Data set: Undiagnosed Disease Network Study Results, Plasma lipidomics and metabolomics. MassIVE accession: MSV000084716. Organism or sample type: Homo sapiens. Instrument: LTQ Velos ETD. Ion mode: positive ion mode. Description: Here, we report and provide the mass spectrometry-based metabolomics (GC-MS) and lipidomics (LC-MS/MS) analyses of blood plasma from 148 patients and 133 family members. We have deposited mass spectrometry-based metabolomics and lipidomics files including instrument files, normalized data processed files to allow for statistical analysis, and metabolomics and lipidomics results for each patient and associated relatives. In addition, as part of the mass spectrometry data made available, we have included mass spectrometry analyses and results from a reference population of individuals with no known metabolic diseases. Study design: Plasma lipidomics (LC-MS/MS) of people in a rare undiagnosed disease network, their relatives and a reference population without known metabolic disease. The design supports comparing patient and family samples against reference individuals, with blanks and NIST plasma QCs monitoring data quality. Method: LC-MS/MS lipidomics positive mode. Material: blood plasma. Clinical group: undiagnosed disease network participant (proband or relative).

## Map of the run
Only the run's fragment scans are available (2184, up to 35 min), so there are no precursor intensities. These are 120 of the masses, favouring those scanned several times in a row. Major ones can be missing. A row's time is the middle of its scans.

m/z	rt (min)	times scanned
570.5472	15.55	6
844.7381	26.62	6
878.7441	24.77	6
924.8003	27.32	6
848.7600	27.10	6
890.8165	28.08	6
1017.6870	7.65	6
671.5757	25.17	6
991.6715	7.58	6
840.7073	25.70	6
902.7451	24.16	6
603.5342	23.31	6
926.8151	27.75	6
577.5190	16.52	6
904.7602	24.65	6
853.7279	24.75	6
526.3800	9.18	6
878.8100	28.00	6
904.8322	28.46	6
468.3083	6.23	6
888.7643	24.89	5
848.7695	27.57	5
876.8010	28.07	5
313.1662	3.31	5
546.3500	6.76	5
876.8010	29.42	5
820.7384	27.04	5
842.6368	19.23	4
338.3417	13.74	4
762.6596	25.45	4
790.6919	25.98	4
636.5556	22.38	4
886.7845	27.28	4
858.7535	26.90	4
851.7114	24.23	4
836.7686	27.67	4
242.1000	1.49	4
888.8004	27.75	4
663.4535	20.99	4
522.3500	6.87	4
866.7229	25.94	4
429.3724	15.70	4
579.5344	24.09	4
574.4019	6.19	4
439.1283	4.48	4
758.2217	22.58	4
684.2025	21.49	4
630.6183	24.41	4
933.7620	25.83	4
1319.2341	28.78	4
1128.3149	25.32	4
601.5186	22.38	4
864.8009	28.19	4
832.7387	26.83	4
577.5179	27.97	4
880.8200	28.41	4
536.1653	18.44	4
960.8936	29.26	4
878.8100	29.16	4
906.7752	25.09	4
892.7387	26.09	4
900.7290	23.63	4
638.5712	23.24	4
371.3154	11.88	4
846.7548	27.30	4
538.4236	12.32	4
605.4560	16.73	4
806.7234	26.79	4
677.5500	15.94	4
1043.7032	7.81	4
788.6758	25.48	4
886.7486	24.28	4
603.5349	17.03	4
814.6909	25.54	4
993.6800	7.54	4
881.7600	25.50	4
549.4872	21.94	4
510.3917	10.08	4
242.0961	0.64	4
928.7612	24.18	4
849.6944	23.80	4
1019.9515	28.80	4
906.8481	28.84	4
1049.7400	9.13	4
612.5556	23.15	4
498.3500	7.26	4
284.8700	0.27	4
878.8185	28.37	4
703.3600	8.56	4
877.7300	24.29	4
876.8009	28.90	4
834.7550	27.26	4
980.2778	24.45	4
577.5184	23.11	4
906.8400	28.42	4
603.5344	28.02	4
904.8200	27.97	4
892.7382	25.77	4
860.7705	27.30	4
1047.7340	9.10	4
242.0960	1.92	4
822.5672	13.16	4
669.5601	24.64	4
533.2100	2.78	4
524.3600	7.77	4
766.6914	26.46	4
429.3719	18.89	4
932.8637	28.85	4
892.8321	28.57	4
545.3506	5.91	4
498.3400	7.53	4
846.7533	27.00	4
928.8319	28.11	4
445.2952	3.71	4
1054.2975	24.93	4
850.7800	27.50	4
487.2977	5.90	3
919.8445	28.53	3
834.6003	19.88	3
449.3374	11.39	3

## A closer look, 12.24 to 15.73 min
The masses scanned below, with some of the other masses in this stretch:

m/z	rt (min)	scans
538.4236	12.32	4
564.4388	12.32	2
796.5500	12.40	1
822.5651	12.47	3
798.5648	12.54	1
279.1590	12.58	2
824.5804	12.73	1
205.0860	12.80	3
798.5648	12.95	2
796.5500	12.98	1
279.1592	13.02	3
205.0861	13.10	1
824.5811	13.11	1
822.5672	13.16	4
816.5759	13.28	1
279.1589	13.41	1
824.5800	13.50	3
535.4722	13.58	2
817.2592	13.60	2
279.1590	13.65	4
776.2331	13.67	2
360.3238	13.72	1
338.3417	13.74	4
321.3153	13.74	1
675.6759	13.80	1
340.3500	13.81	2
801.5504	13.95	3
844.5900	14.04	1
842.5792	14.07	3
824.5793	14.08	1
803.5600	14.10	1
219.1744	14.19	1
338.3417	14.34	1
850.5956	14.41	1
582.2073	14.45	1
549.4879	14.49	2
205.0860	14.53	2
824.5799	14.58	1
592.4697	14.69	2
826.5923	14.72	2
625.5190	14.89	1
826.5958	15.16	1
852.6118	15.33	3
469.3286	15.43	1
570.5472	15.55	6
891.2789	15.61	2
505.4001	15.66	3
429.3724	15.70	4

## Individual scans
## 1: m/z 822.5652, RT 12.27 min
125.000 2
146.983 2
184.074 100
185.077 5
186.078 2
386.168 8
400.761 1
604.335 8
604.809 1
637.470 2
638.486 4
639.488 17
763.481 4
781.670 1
Likely the lipid PC 38:6;O (C46H80NO9P, [M+H]+).

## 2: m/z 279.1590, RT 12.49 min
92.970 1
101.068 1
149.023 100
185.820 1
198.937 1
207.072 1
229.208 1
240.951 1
Ion C16H23O4+, likely [M+H]+ of C16H22O4; structure open. Class: Benzene and substituted derivatives.
Chance of each structure for C16H22O4 [M+H]+:
Dibutyl phthalate, CCCCOC(=O)c1ccccc1C(=O)OCCCC: 0.29
Diisobutyl phthalate, CC(C)COC(=O)c1ccccc1C(=O)OCC(C)C: 0.07
Octyl hydrogen phthalate, CCCCCCCCOC(=O)c1ccccc1C(=O)O: 0.06
something else: 0.58

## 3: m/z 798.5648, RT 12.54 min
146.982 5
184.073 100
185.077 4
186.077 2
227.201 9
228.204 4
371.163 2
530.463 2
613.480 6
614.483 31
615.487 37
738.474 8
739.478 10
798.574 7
Likely the lipid PC 36:4;O (C44H80NO9P, [M+H]+).

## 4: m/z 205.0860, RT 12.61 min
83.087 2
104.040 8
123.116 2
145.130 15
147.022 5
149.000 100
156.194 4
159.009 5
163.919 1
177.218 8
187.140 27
Best ion formula, uncertain: C12H13O3+. A better scan would help confirm this. Some main peaks are unassigned, so the spectrum may be mixed.

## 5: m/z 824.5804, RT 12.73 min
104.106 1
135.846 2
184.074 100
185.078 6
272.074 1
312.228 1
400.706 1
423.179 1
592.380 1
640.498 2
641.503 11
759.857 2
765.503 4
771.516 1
Likely the lipid PC 38:5;O (C46H82NO9P, [M+H]+).

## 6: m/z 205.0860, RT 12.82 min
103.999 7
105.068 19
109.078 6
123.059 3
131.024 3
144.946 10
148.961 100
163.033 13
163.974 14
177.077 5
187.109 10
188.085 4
Best ion formula, uncertain: C12H13O3+. A better scan would help confirm this. Some main peaks are unassigned, so the spectrum may be mixed.

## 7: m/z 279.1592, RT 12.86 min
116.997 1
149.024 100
Ion C16H23O4+, likely [M+H]+ of C16H22O4; structure open. Class: Benzene and substituted derivatives.
Chance of each structure for C16H22O4 [M+H]+:
Dibutyl phthalate, CCCCOC(=O)c1ccccc1C(=O)OCCCC: 0.27
Diisobutyl phthalate, CC(C)COC(=O)c1ccccc1C(=O)OCC(C)C: 0.06
Octyl hydrogen phthalate, CCCCCCCCOC(=O)c1ccccc1C(=O)O: 0.05
something else: 0.62

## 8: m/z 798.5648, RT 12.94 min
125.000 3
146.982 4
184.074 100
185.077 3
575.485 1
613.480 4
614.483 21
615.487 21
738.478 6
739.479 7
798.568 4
Likely the lipid PC 36:4;O (C44H80NO9P, [M+H]+).

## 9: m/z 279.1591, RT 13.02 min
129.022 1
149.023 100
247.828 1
Ion C16H23O4+, likely [M+H]+ of C16H22O4; structure open.
Chance of each structure for C16H22O4 [M+H]+:
Dibutyl phthalate, CCCCOC(=O)c1ccccc1C(=O)OCCCC: 0.27
Diisobutyl phthalate, CC(C)COC(=O)c1ccccc1C(=O)OCC(C)C: 0.06
Octyl hydrogen phthalate, CCCCCCCCOC(=O)c1ccccc1C(=O)O: 0.05
something else: 0.62

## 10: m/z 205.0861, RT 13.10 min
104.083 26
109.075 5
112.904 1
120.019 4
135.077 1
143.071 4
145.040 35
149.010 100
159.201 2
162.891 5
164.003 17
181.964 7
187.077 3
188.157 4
Best ion formula, uncertain: C12H13O3+. A better scan would help confirm this. Some main peaks are unassigned, so the spectrum may be mixed.

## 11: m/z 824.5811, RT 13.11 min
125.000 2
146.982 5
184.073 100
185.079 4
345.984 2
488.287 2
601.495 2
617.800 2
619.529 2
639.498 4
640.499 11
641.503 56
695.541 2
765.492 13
Likely the lipid PC 38:5;O (C46H82NO9P, [M+H]+).

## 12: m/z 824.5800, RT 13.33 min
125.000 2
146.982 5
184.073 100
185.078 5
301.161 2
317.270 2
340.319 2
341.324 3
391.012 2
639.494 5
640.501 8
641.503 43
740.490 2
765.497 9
Likely the lipid PC 38:5;O (C46H82NO9P, [M+H]+).

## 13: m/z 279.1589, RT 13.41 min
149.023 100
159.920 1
Ion C16H23O4+, likely [M+H]+ of C16H22O4; structure open.
Chance of each structure for C16H22O4 [M+H]+:
Dibutyl phthalate, CCCCOC(=O)c1ccccc1C(=O)OCCCC: 0.27
Diisobutyl phthalate, CC(C)COC(=O)c1ccccc1C(=O)OCC(C)C: 0.06
Octyl hydrogen phthalate, CCCCCCCCOC(=O)c1ccccc1C(=O)O: 0.05
something else: 0.62

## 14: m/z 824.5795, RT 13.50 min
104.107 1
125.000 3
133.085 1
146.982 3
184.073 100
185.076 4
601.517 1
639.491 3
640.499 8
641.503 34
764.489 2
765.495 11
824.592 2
Likely the lipid PC 38:5;O (C46H82NO9P, [M+H]+).

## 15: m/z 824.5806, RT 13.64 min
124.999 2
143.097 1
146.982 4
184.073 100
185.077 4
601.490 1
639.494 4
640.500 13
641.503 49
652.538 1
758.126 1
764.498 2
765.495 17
Likely the lipid PC 38:5;O (C46H82NO9P, [M+H]+).

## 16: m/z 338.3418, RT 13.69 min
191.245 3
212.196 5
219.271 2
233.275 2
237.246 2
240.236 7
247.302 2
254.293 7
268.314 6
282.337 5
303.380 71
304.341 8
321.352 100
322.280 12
The ion is C22H44NO+. A better scan would help confirm this. Some main peaks are unassigned, so the spectrum may be mixed.

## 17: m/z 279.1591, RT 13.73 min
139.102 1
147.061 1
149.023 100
Ion C16H23O4+, likely [M+H]+ of C16H22O4; structure open.
Chance of each structure for C16H22O4 [M+H]+:
Dibutyl phthalate, CCCCOC(=O)c1ccccc1C(=O)OCCCC: 0.27
Diisobutyl phthalate, CC(C)COC(=O)c1ccccc1C(=O)OCC(C)C: 0.07
Octyl hydrogen phthalate, CCCCCCCCOC(=O)c1ccccc1C(=O)O: 0.06
something else: 0.60

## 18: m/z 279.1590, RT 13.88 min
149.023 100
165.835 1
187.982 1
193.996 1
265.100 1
Ion C16H23O4+, likely [M+H]+ of C16H22O4; structure open. Class: Benzene and substituted derivatives.
Chance of each structure for C16H22O4 [M+H]+:
Dibutyl phthalate, CCCCOC(=O)c1ccccc1C(=O)OCCCC: 0.27
Diisobutyl phthalate, CC(C)COC(=O)c1ccccc1C(=O)OCC(C)C: 0.08
Octyl hydrogen phthalate, CCCCCCCCOC(=O)c1ccccc1C(=O)O: 0.07
something else: 0.58

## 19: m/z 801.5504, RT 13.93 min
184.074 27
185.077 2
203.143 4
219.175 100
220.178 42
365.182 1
Ion C48H73N4O6+, likely [M+NH4]+ of C48H69N3O6; structure open. This ion alone may not settle the call.

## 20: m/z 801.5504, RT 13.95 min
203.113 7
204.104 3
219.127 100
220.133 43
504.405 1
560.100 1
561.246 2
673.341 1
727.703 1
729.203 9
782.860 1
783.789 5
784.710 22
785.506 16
Best ion formula, uncertain: C48H73N4O6+. This ion alone may not settle the call.

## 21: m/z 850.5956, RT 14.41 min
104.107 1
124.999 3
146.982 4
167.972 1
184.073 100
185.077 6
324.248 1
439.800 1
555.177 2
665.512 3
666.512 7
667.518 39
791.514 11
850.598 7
Ion C48H85NO9P+, likely [M+H]+ of C48H84NO9P; structure open. Class: Glycerophospholipids.

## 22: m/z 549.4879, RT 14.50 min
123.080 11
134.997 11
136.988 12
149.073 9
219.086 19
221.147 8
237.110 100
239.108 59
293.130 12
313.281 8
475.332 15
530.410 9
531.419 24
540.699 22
The ion is C35H65O4+. A better scan would help confirm this.

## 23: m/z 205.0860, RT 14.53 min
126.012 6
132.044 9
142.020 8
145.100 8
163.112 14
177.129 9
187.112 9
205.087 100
Best ion formula, uncertain: C12H13O3+. A better scan would help confirm this.

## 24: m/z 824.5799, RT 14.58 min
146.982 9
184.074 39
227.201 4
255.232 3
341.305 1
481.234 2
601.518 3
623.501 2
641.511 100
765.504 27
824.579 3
Likely the lipid PC 38:5;O (C46H82NO9P, [M+H]+).

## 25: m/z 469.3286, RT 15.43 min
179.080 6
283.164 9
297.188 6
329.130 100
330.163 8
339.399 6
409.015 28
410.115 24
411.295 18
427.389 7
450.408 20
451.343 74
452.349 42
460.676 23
Best ion formula, uncertain: C28H46NaO4+. This ion alone may not settle the call.

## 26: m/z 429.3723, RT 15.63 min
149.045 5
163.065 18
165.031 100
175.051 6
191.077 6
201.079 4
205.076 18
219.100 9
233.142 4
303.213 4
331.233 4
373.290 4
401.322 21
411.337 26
The ion is C29H49O2+. A better scan would help confirm this. Some main peaks are unassigned, so the spectrum may be mixed.

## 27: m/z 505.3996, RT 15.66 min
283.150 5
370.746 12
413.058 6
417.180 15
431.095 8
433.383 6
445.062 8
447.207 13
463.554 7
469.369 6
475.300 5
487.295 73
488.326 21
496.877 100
Best ion formula, uncertain: C30H53N2O4+. A better scan would help confirm this. Some main peaks are unassigned, so the spectrum may be mixed.

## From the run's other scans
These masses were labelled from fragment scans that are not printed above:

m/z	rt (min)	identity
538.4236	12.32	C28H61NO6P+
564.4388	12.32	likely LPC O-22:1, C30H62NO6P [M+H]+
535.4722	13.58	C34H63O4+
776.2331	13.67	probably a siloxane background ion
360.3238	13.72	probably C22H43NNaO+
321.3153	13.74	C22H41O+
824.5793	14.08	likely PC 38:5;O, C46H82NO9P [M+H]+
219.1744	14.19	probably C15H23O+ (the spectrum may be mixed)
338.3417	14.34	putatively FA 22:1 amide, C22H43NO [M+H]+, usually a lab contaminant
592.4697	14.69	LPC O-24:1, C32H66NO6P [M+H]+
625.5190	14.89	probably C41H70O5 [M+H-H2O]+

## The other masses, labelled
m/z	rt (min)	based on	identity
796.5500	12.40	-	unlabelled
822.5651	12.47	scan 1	likely PC 38:6;O, C46H80NO9P [M+H]+
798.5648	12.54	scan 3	likely PC 36:4;O, C44H80NO9P [M+H]+
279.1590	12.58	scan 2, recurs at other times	probably C16H22O4 [M+H]+ (perhaps background, or a peak's tail)
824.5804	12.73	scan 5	likely PC 38:5;O, C46H82NO9P [M+H]+
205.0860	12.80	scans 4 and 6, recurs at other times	tentatively C12H13O3+ (the spectrum may be mixed) (perhaps background, or a peak's tail)
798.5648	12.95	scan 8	likely PC 36:4;O, C44H80NO9P [M+H]+
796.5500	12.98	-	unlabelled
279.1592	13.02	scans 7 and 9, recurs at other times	probably C16H22O4 [M+H]+ (perhaps background, or a peak's tail)
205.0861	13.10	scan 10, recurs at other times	tentatively C12H13O3+ (the spectrum may be mixed) (perhaps background, or a peak's tail)
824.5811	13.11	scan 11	likely PC 38:5;O, C46H82NO9P [M+H]+
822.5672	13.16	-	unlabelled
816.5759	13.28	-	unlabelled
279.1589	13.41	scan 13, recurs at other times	probably C16H22O4 [M+H]+ (perhaps background, or a peak's tail)
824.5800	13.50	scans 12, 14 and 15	likely PC 38:5;O, C46H82NO9P [M+H]+
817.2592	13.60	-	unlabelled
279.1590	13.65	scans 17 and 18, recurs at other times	probably C16H22O4 [M+H]+ (perhaps background, or a peak's tail)
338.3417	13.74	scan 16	probably C22H44NO+ (the spectrum may be mixed)
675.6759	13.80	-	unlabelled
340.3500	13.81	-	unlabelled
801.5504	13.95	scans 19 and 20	probably C48H69N3O6 [M+NH4]+
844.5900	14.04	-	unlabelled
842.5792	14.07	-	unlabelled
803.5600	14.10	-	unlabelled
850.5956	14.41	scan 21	probably C48H84NO9P [M+H]+
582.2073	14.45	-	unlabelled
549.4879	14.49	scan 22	probably C35H65O4+
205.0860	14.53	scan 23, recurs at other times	tentatively C12H13O3+ (perhaps background, or a peak's tail)
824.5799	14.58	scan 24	likely PC 38:5;O, C46H82NO9P [M+H]+
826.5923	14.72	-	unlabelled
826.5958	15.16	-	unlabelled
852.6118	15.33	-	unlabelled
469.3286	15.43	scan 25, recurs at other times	tentatively C28H46NaO4+ (perhaps background, or a peak's tail)
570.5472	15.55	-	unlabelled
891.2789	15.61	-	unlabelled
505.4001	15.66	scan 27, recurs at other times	tentatively C30H53N2O4+ (the spectrum may be mixed) (perhaps background, or a peak's tail)
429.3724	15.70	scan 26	probably C29H49O2+ (the spectrum may be mixed)